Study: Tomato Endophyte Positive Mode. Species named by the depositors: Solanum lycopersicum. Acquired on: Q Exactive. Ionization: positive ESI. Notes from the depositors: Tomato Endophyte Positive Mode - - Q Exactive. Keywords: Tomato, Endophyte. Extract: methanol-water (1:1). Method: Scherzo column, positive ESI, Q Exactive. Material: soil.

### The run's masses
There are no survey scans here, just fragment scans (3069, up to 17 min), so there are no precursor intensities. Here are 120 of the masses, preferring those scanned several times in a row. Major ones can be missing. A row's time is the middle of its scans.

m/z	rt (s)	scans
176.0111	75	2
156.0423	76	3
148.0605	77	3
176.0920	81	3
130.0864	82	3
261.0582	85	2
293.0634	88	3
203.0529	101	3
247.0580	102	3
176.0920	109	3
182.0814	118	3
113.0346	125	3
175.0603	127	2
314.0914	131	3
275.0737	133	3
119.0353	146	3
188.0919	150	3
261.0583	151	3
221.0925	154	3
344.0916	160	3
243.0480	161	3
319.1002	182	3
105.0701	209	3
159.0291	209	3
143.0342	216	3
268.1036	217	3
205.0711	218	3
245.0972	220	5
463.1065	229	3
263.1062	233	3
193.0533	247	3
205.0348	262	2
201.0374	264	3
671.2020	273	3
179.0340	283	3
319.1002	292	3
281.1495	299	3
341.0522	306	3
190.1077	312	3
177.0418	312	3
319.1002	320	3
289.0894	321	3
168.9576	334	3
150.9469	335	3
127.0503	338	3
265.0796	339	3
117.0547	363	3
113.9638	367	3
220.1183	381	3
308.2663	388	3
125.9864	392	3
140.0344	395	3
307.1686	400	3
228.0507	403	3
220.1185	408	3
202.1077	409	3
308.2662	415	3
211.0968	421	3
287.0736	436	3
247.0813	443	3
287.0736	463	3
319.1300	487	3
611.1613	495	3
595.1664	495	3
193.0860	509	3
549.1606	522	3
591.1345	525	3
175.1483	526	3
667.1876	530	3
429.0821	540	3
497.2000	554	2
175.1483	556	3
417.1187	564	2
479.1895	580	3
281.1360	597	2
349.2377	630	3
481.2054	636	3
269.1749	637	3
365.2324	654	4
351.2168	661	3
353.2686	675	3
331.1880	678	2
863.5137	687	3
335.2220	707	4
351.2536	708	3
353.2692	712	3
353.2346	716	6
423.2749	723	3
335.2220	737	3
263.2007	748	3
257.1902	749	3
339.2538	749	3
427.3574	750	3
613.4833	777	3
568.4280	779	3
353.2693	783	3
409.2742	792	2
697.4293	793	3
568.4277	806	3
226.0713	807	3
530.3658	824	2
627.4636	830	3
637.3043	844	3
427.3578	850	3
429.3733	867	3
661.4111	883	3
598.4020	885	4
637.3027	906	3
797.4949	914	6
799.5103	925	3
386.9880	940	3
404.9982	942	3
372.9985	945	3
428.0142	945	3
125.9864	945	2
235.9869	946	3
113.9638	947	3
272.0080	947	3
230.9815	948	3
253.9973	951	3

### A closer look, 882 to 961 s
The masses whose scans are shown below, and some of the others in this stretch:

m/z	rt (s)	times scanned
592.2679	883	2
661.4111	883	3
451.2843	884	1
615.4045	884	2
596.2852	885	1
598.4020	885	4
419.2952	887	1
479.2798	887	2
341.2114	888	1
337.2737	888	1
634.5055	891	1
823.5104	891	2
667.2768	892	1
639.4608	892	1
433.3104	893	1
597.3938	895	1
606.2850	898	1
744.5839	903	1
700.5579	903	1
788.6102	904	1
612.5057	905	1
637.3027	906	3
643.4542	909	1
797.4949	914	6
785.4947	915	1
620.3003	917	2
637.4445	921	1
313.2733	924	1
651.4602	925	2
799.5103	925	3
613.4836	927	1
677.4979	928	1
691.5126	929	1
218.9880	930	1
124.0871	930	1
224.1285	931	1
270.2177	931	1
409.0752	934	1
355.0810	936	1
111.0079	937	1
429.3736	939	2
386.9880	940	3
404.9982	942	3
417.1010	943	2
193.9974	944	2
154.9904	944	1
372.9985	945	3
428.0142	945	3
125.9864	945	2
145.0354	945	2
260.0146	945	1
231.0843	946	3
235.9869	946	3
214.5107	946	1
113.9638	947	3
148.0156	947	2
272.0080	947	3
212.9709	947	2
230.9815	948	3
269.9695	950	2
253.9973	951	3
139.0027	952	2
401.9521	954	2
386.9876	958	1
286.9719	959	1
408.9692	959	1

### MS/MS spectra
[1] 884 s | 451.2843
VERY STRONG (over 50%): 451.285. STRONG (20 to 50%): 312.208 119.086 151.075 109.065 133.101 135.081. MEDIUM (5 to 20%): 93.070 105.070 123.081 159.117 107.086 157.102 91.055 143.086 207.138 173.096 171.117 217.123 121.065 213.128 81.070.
Best ion formula, uncertain: C29H39O4+. Confidence 0.78.
Assigned peaks:
  m/z 81.070 C6H9+
  m/z 91.055 C7H7+
  m/z 93.070 C7H9+
  m/z 105.070 C8H9+
  m/z 107.086 C8H11+
  m/z 109.065 C7H9O+
  m/z 119.086 C9H11+
  m/z 121.065 C8H9O+
  m/z 123.081 C8H11O+
  m/z 133.101 C10H13+
  m/z 135.081 C9H11O+
  m/z 143.086 C11H11+
  m/z 151.075 C9H11O2+
  m/z 157.102 C12H13+
  m/z 159.117 C12H15+
  m/z 171.117 C13H15+
  m/z 173.096 C12H13O+
  m/z 207.138 C13H19O2+
  m/z 213.128 C15H17O+
  m/z 217.123 C14H17O2+
  m/z 312.208 C21H28O2+•
  m/z 451.285 C29H39O4+ precursor

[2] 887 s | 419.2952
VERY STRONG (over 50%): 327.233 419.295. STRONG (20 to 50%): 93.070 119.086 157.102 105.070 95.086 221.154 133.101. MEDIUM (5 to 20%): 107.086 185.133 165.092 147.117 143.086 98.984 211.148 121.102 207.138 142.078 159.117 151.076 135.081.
Best ion formula, uncertain: C29H39O2+. Confidence 0.53.
Assigned peaks:
  m/z 93.070 C7H9+
  m/z 95.086 C7H11+
  m/z 105.070 C8H9+
  m/z 107.086 C8H11+
  m/z 119.086 C9H11+
  m/z 121.102 C9H13+
  m/z 133.101 C10H13+
  m/z 135.081 C9H11O+
  m/z 143.086 C11H11+
  m/z 147.117 C11H15+
  m/z 151.076 C9H11O2+
  m/z 157.102 C12H13+
  m/z 159.117 C12H15+
  m/z 165.092 C10H13O2+
  m/z 185.133 C14H17+
  m/z 207.138 C13H19O2+
  m/z 211.148 C16H19+
  m/z 221.154 C14H21O2+
  m/z 327.233 C22H31O2+ (C7H8 lost)
  m/z 419.295 C29H39O2+ precursor

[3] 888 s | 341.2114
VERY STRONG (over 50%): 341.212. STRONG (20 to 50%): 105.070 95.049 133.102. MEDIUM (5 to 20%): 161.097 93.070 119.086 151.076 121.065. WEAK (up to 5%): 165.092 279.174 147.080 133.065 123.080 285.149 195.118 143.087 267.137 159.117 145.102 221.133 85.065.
The ion is C22H29O3+. Confidence 1.00.
Assigned peaks:
  m/z 85.065 C5H9O+
  m/z 93.070 C7H9+
  m/z 95.049 C6H7O+
  m/z 105.070 C8H9+
  m/z 119.086 C9H11+
  m/z 121.065 C8H9O+
  m/z 123.080 C8H11O+
  m/z 133.065 C9H9O+
  m/z 133.102 C10H13+
  m/z 143.087 C11H11+
  m/z 145.102 C11H13+
  m/z 147.080 C10H11O+
  m/z 151.076 C9H11O2+
  m/z 159.117 C12H15+
  m/z 161.097 C11H13O+
  m/z 165.092 C10H13O2+
  m/z 195.118 C15H15+
  m/z 221.133 C17H17+
  m/z 279.174 C20H23O+ (C2H6O2 lost)
  m/z 285.149 C18H21O3+ (C4H8 lost)
  m/z 341.212 C22H29O3+ precursor

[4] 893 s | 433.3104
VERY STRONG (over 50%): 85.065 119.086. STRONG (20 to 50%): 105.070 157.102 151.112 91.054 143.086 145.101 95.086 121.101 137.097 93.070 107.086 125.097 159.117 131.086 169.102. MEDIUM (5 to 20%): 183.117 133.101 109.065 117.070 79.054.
Best ion formula, uncertain: C30H41O2+. Confidence 0.81.
Assigned peaks:
  m/z 79.054 C6H7+
  m/z 85.065 C5H9O+
  m/z 91.054 C7H7+
  m/z 93.070 C7H9+
  m/z 95.086 C7H11+
  m/z 105.070 C8H9+
  m/z 107.086 C8H11+
  m/z 109.065 C7H9O+
  m/z 117.070 C9H9+
  m/z 119.086 C9H11+
  m/z 121.101 C9H13+
  m/z 125.097 C8H13O+
  m/z 131.086 C10H11+
  m/z 133.101 C10H13+
  m/z 137.097 C9H13O+
  m/z 143.086 C11H11+
  m/z 145.101 C11H13+
  m/z 151.112 C10H15O+
  m/z 157.102 C12H13+
  m/z 159.117 C12H15+
  m/z 169.102 C13H13+
  m/z 183.117 C14H15+
Chance of each structure for C30H42O3 [M+H-H2O]+:
  CC(C=CC=C(C)C=CC1=C(C)CC(O)CC1(C)C)=CC=CC=C(C)C=CC(=O)C(C)(C)O: 0.06
  CC(C=CC=C(C)C=CC12OC1(C)CC(O)CC2(C)C)=CC=CC=C(C)C=CC=C(C)CO (in silico): 0.05
  other: 0.89

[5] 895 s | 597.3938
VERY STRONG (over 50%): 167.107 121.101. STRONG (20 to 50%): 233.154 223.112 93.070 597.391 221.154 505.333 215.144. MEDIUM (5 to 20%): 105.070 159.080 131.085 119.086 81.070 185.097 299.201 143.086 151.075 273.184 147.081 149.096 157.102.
Best ion formula, uncertain: C40H53O4+. Confidence 0.77. Likely class: Prenol lipids.
Assigned peaks:
  m/z 81.070 C6H9+
  m/z 93.070 C7H9+
  m/z 105.070 C8H9+
  m/z 119.086 C9H11+
  m/z 121.101 C9H13+
  m/z 131.085 C10H11+
  m/z 143.086 C11H11+
  m/z 147.081 C10H11O+
  m/z 149.096 C10H13O+
  m/z 151.075 C9H11O2+
  m/z 157.102 C12H13+
  m/z 159.080 C11H11O+
  m/z 167.107 C10H15O2+
  m/z 185.097 C13H13O+
  m/z 215.144 C15H19O+
  m/z 221.154 C14H21O2+
  m/z 223.112 C16H15O+
  m/z 233.154 C15H21O2+
  m/z 273.184 C18H25O2+
  m/z 299.201 C20H27O2+
  m/z 505.333 C33H45O4+ (C7H8 lost)
  m/z 597.391 C40H53O4+ precursor

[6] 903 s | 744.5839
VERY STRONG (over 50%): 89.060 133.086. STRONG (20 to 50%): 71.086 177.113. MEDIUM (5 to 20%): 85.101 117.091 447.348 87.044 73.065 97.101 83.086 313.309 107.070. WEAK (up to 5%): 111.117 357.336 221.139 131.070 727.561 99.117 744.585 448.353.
Likely formula C38H78O12 ([M+NH4]+, ion C38H82NO12+). Confidence 0.98.
Assigned peaks:
  m/z 71.086 C5H11+
  m/z 73.065 C4H9O+
  m/z 83.086 C6H11+
  m/z 85.101 C6H13+
  m/z 87.044 C4H7O2+
  m/z 89.060 C4H9O2+
  m/z 97.101 C7H13+
  m/z 107.070 C4H11O3+
  m/z 111.117 C8H15+
  m/z 117.091 C6H13O2+
  m/z 133.086 C6H13O3+
  m/z 177.113 C8H17O4+
  m/z 744.585 C38H82NO12+ precursor
Chance of each structure for C38H78O12 [M+NH4]+:
  CCCCCCCCCCCCCCCCOCCOCCOCCOCCOCCOCCOCCOCCOCCOCCOCCO: 0.44
  other: 0.56

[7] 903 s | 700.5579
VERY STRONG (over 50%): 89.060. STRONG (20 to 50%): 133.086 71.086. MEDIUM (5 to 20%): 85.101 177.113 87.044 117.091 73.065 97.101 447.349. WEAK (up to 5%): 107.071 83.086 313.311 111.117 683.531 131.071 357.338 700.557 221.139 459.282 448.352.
Likely formula C36H74O11 ([M+NH4]+, ion C36H78NO11+). Confidence 0.96.
Assigned peaks:
  m/z 71.086 C5H11+
  m/z 73.065 C4H9O+
  m/z 83.086 C6H11+
  m/z 85.101 C6H13+
  m/z 87.044 C4H7O2+
  m/z 89.060 C4H9O2+
  m/z 97.101 C7H13+
  m/z 107.071 C4H11O3+
  m/z 117.091 C6H13O2+
  m/z 133.086 C6H13O3+
  m/z 177.113 C8H17O4+
  m/z 313.311 C20H41O2+
  m/z 700.557 C36H78NO11+ precursor
Chance of each structure for C36H74O11 [M+NH4]+:
  CCCCCCCCCCCCCCCCOCCOCCOCCOCCOCCOCCOCCOCCOCCOCCO: 0.50
  other: 0.50

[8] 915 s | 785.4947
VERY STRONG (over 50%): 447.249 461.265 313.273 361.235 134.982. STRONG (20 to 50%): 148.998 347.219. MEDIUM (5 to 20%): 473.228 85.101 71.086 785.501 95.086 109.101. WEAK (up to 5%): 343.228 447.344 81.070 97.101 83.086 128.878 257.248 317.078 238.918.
Fragments with one fitting formula: 109.101 C8H13+, 95.086 C7H11+, 85.101 C6H13+, 71.086 C5H11+.

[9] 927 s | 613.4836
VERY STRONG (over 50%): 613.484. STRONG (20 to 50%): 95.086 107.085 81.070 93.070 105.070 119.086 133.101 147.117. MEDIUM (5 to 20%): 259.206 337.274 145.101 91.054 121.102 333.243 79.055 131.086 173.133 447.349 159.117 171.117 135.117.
Likely formula C39H64O5 ([M+H]+, ion C39H65O5+). A better scan would help confirm this. Confidence 0.88.
Assigned peaks:
  m/z 79.055 C6H7+
  m/z 81.070 C6H9+
  m/z 91.054 C7H7+
  m/z 93.070 C7H9+
  m/z 95.086 C7H11+
  m/z 105.070 C8H9+
  m/z 107.085 C8H11+
  m/z 119.086 C9H11+
  m/z 121.102 C9H13+
  m/z 131.086 C10H11+
  m/z 133.101 C10H13+
  m/z 135.117 C10H15+
  m/z 145.101 C11H13+
  m/z 147.117 C11H15+
  m/z 159.117 C12H15+
  m/z 171.117 C13H15+
  m/z 173.133 C13H17+
  m/z 259.206 C18H27O+
  m/z 333.243 C21H33O3+
  m/z 337.274 C21H37O3+
  m/z 447.349 C28H47O4+
  m/z 613.484 C39H65O5+ precursor

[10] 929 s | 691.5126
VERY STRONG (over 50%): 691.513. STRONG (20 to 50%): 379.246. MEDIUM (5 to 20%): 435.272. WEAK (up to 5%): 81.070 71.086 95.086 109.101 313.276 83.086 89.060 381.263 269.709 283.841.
Likely formula C39H72O8 ([M+Na]+, ion C39H72NaO8+). Confidence 0.98.
Assigned peaks:
  m/z 71.086 C5H11+
  m/z 81.070 C6H9+
  m/z 83.086 C6H11+
  m/z 95.086 C7H11+
  m/z 109.101 C8H13+
  m/z 313.276 C19H37O3+
  m/z 379.246 C20H36NaO5+
  m/z 435.272 C23H40NaO6+
  m/z 691.513 C39H72NaO8+ precursor
Chance of each structure for C39H72O8 [M+Na]+:
  CCCCCC(O)C=CC1C(O)CC(O)C1CCCCCCC(=O)OCC(O)COC(=O)CCCCCCCCCCCCC(C)C: 0.07
  CCCCCCCCCCCCCCCC(=O)OCC(O)COC(=O)CCCCCCC1C(O)CC(O)C1C=CC(O)CCCCC: 0.04
  other: 0.89

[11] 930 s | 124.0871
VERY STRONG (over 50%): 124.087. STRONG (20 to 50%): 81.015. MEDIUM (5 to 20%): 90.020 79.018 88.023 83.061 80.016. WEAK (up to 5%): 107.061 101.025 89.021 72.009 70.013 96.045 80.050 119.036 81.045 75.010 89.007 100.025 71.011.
Likely formula C6H9N3 ([M+H]+, ion C6H10N3+).

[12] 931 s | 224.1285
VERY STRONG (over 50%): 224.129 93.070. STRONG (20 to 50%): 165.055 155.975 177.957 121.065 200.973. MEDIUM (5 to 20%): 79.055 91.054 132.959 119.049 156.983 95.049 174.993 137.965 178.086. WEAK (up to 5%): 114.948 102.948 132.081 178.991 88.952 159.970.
Best ion formula, uncertain: C12H18NO3+. Confidence 0.82.
Assigned peaks:
  m/z 79.055 C6H7+
  m/z 91.054 C7H7+
  m/z 93.070 C7H9+
  m/z 95.049 C6H7O+
  m/z 119.049 C8H7O+
  m/z 121.065 C8H9O+
  m/z 132.081 C9H10N+ (C3H8O3 lost)
  m/z 165.055 C9H9O3+ (C3H9N lost)
  m/z 178.086 C10H12NO2+ (C2H6O lost)
  m/z 224.129 C12H18NO3+ precursor

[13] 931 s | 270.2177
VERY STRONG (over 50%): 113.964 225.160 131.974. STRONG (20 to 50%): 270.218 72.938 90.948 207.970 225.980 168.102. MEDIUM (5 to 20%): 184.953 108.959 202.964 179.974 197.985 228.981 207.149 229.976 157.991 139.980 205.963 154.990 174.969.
Best ion formula, uncertain: C14H28N3O2+. Much of the strong signal is not assigned to this ion.

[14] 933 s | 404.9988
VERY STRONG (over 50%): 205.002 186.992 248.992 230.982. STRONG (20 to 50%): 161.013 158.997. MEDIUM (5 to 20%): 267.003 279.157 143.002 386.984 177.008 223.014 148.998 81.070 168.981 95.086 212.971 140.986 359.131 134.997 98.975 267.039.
Ranked ion formulas (unconfirmed): C15H11NaO10P+, score 0.71. Top candidate: [M+Na]+ of C15H11O10P. If C15H11NaO10P+: peaks explained: 248.992 C9H7NaO5P+, 230.982 C9H5NaO4P+, 205.002 C8H7NaO3P+.

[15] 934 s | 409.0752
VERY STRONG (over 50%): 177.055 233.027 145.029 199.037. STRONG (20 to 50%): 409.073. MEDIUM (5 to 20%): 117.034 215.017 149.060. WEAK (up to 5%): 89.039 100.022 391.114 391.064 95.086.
Likely O-Feruloylgalactaric acid, COc1cc(C=CC(=O)OC(C(=O)O)C(O)C(O)C(O)C(=O)O)ccc1O (C16H18O11, [M+Na]+). Confidence 0.84.
Assigned peaks:
  m/z 117.034 C8H5O+
  m/z 145.029 C9H5O2+
  m/z 149.060 C9H9O2+ (*C=Cc1ccc(O)c(OC)c1)
  m/z 177.055 C10H9O3+ feruloyl acylium
  m/z 199.037 C10H8NaO3+
  m/z 215.017 C6H8NaO7+
  m/z 233.027 C6H10NaO8+
  m/z 409.073 C16H18NaO11+ precursor
Chance of each structure for C16H18O11 [M+Na]+:
  O-Feruloylgalactaric acid, COc1cc(C=CC(=O)OC(C(=O)O)C(O)C(O)C(O)C(=O)O)ccc1O: 0.84
  other: 0.16

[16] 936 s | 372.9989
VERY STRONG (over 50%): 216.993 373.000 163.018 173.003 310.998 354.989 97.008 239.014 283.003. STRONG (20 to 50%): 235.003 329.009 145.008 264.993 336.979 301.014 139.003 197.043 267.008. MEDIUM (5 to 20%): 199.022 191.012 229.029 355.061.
Reads as metal adduct ion. Confidence 0.67.

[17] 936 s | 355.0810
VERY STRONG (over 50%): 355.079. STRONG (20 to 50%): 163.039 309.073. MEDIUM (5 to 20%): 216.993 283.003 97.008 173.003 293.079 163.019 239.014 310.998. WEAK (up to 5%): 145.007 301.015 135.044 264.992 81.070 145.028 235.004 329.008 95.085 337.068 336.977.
Fragments with one fitting formula: 95.085 C7H11+, 81.070 C6H9+.

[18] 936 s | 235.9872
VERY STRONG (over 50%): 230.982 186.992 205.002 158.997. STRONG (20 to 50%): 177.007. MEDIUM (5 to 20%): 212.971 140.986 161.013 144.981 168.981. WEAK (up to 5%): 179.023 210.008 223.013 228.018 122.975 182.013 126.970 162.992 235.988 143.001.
Reads as metal adduct ion. Confidence 0.86.

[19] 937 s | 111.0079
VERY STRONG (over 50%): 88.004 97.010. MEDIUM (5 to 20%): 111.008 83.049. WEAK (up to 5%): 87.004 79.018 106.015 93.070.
Best ion formula, uncertain: C5H3O3+. Possibly formed in the source. Much of the strong signal is not assigned to this ion.

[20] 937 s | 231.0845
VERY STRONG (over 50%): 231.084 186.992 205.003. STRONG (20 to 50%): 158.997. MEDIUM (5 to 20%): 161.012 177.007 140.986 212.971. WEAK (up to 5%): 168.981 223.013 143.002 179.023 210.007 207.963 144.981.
Reads as inorganic or metal-containing ion. A better scan would help confirm this. Confidence 0.76.

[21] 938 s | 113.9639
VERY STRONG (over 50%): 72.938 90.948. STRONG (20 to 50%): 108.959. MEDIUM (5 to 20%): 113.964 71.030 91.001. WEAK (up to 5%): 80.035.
Likely iron adduct ion: FeC2H4NO+. Confidence 0.97.

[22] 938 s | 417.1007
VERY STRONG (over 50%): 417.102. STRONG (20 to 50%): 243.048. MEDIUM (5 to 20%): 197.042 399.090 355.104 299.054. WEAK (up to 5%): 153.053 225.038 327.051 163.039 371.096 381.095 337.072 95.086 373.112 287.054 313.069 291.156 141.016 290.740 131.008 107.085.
Best formula C14H15ClF2N8O3 as [M+H]+; not identified further.
Assigned peaks:
  m/z 95.086 C7H11+
  m/z 243.048 C12H5F2N4+
  m/z 299.054 C9H10ClN7O3+•
  m/z 327.051 C10H9ClFN8O2+ (C4H7FO lost)
  m/z 355.104 C12H16ClN8O3+ (C2F2 lost)
  m/z 371.096 C13H14ClF2N8O+ (CH2O2 lost)
  m/z 399.090 C14H14ClF2N8O2+ (H2O lost)
  m/z 417.102 C14H16ClF2N8O3+ precursor

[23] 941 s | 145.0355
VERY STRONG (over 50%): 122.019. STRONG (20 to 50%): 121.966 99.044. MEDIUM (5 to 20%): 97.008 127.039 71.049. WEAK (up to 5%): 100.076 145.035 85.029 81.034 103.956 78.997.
Fragments with one fitting formula: 99.044 C5H7O2+, 71.049 C4H7O+.

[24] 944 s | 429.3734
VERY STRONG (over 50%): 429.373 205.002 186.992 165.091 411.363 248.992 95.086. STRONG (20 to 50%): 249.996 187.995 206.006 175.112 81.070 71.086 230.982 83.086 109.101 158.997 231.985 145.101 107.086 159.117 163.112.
Likely formula C29H48O2 ([M+H]+, ion C29H49O2+). Confidence 0.89.
Assigned peaks:
  m/z 71.086 C5H11+
  m/z 81.070 C6H9+
  m/z 83.086 C6H11+
  m/z 95.086 C7H11+
  m/z 107.086 C8H11+
  m/z 109.101 C8H13+
  m/z 145.101 C11H13+
  m/z 159.117 C12H15+
  m/z 163.112 C11H15O+
  m/z 165.091 C10H13O2+
  m/z 175.112 C12H15O+
  m/z 411.363 C29H47O+ (H2O lost)
  m/z 429.373 C29H49O2+ precursor
Chance of each structure for C29H48O2 [M+H]+:
  CCC(CCC(C)C1CCC2C3C(=O)C=C4CC(O)CCC4(C)C3CCC12C)C(C)C: 0.12
  Stigmastane-3,6-dione, CCC(CCC(C)C1CCC2C3CC(=O)C4CC(=O)CCC4(C)C3CCC12C)C(C)C: 0.10
  other: 0.78

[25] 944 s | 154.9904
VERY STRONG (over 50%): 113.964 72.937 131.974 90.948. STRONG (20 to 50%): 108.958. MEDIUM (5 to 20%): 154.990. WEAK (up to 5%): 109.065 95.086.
Reads as inorganic or metal-containing ion. Confidence 0.80.

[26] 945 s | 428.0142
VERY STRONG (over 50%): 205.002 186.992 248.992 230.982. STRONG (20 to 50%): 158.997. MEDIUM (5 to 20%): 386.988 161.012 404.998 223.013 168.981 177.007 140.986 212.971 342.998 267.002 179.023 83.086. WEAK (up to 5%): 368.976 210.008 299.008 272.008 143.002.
Fragments with one fitting formula: 83.086 C6H11+. Ranked ion formulas (unconfirmed): C12H16NO12P2+, score 0.20; C18H12ClNNaO8+, score 0.11.

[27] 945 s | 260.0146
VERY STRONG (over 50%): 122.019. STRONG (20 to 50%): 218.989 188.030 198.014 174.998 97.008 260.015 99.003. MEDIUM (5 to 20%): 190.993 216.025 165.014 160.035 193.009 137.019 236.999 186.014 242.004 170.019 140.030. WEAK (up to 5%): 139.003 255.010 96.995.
Mass differences fit CO2 to 216.025. Ranked ion formulas (unconfirmed): C7H6N3O8+, score 0.56; C9H11NO4PS+, score 0.09. Top candidate: [M+H]+ of C7H5N3O8. If C7H6N3O8+: peaks explained: 242.004 C7H4N3O7+, 218.989 C5H3N2O8+, 216.025 C6H6N3O6+, 198.014 C6H4N3O5+, 193.009 C4H5N2O7+, 190.993 C4H3N2O7+, 188.030 C5H6N3O5+, 186.014 C5H4N3O5+, 174.998 C4H3N2O6+, 170.019 C5H4N3O4+, 160.035 C4H6N3O4+.

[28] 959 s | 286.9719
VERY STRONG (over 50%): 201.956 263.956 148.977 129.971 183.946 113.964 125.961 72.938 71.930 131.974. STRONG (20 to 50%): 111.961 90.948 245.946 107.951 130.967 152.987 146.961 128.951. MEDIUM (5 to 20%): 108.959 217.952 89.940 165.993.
Reads as inorganic or metal-containing ion. Confidence 0.80.

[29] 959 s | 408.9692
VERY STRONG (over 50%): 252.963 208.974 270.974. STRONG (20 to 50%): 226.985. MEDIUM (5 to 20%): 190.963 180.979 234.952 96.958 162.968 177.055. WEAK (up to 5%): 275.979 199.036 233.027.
Reads as inorganic or metal-containing ion. Confidence 0.80.

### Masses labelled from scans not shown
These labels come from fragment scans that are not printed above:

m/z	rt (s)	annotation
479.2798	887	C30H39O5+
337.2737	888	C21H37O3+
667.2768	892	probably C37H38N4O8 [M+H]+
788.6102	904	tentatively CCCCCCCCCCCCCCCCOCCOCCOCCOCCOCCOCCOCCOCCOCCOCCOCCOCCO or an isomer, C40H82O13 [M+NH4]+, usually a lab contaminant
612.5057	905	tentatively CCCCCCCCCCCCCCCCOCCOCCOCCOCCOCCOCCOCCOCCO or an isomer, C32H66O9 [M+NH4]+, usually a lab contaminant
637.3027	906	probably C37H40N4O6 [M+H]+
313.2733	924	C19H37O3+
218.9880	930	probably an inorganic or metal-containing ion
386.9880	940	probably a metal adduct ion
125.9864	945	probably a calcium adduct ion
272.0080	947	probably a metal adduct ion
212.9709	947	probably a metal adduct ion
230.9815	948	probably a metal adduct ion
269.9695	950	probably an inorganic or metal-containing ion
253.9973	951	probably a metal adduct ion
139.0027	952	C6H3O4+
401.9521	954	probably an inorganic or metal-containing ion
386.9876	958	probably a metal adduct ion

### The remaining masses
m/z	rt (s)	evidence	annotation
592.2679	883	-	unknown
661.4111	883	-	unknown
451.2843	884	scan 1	tentatively C29H39O4+
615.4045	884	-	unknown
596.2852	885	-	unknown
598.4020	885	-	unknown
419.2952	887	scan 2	tentatively C29H39O2+
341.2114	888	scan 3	C22H29O3+
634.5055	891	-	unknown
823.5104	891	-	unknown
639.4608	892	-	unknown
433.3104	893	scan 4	tentatively C30H41O2+
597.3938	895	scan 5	tentatively C40H53O4+
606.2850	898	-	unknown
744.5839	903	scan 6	probably C38H78O12 [M+NH4]+
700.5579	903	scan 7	probably C36H74O11 [M+NH4]+
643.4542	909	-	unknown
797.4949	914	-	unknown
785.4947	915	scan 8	unknown
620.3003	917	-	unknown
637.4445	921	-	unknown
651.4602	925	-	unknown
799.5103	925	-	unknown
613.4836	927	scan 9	probably C39H64O5 [M+H]+
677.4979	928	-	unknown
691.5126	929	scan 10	probably C39H72O8 [M+Na]+
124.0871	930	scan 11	probably C6H9N3 [M+H]+
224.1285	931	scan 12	tentatively C12H18NO3+
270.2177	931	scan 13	tentatively C14H28N3O2+ (the spectrum may be mixed)
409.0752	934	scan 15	likely O-Feruloylgalactaric acid, C16H18O11 [M+Na]+
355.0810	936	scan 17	unknown
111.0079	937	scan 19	tentatively C5H3O3+ (the spectrum may be mixed)
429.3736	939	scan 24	probably C29H48O2 [M+H]+
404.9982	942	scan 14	unknown
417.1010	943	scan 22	probably C14H15ClF2N8O3 [M+H]+
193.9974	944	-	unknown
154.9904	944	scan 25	probably an inorganic or metal-containing ion
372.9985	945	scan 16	probably a metal adduct ion
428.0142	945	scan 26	unknown
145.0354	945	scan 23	unknown
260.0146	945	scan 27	unknown
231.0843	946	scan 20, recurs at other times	probably an inorganic or metal-containing ion (perhaps background, or a peak's tail)
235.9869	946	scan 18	probably a metal adduct ion
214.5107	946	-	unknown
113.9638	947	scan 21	probably an iron adduct ion
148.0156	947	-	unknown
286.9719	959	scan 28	probably an inorganic or metal-containing ion
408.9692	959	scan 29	probably an inorganic or metal-containing ion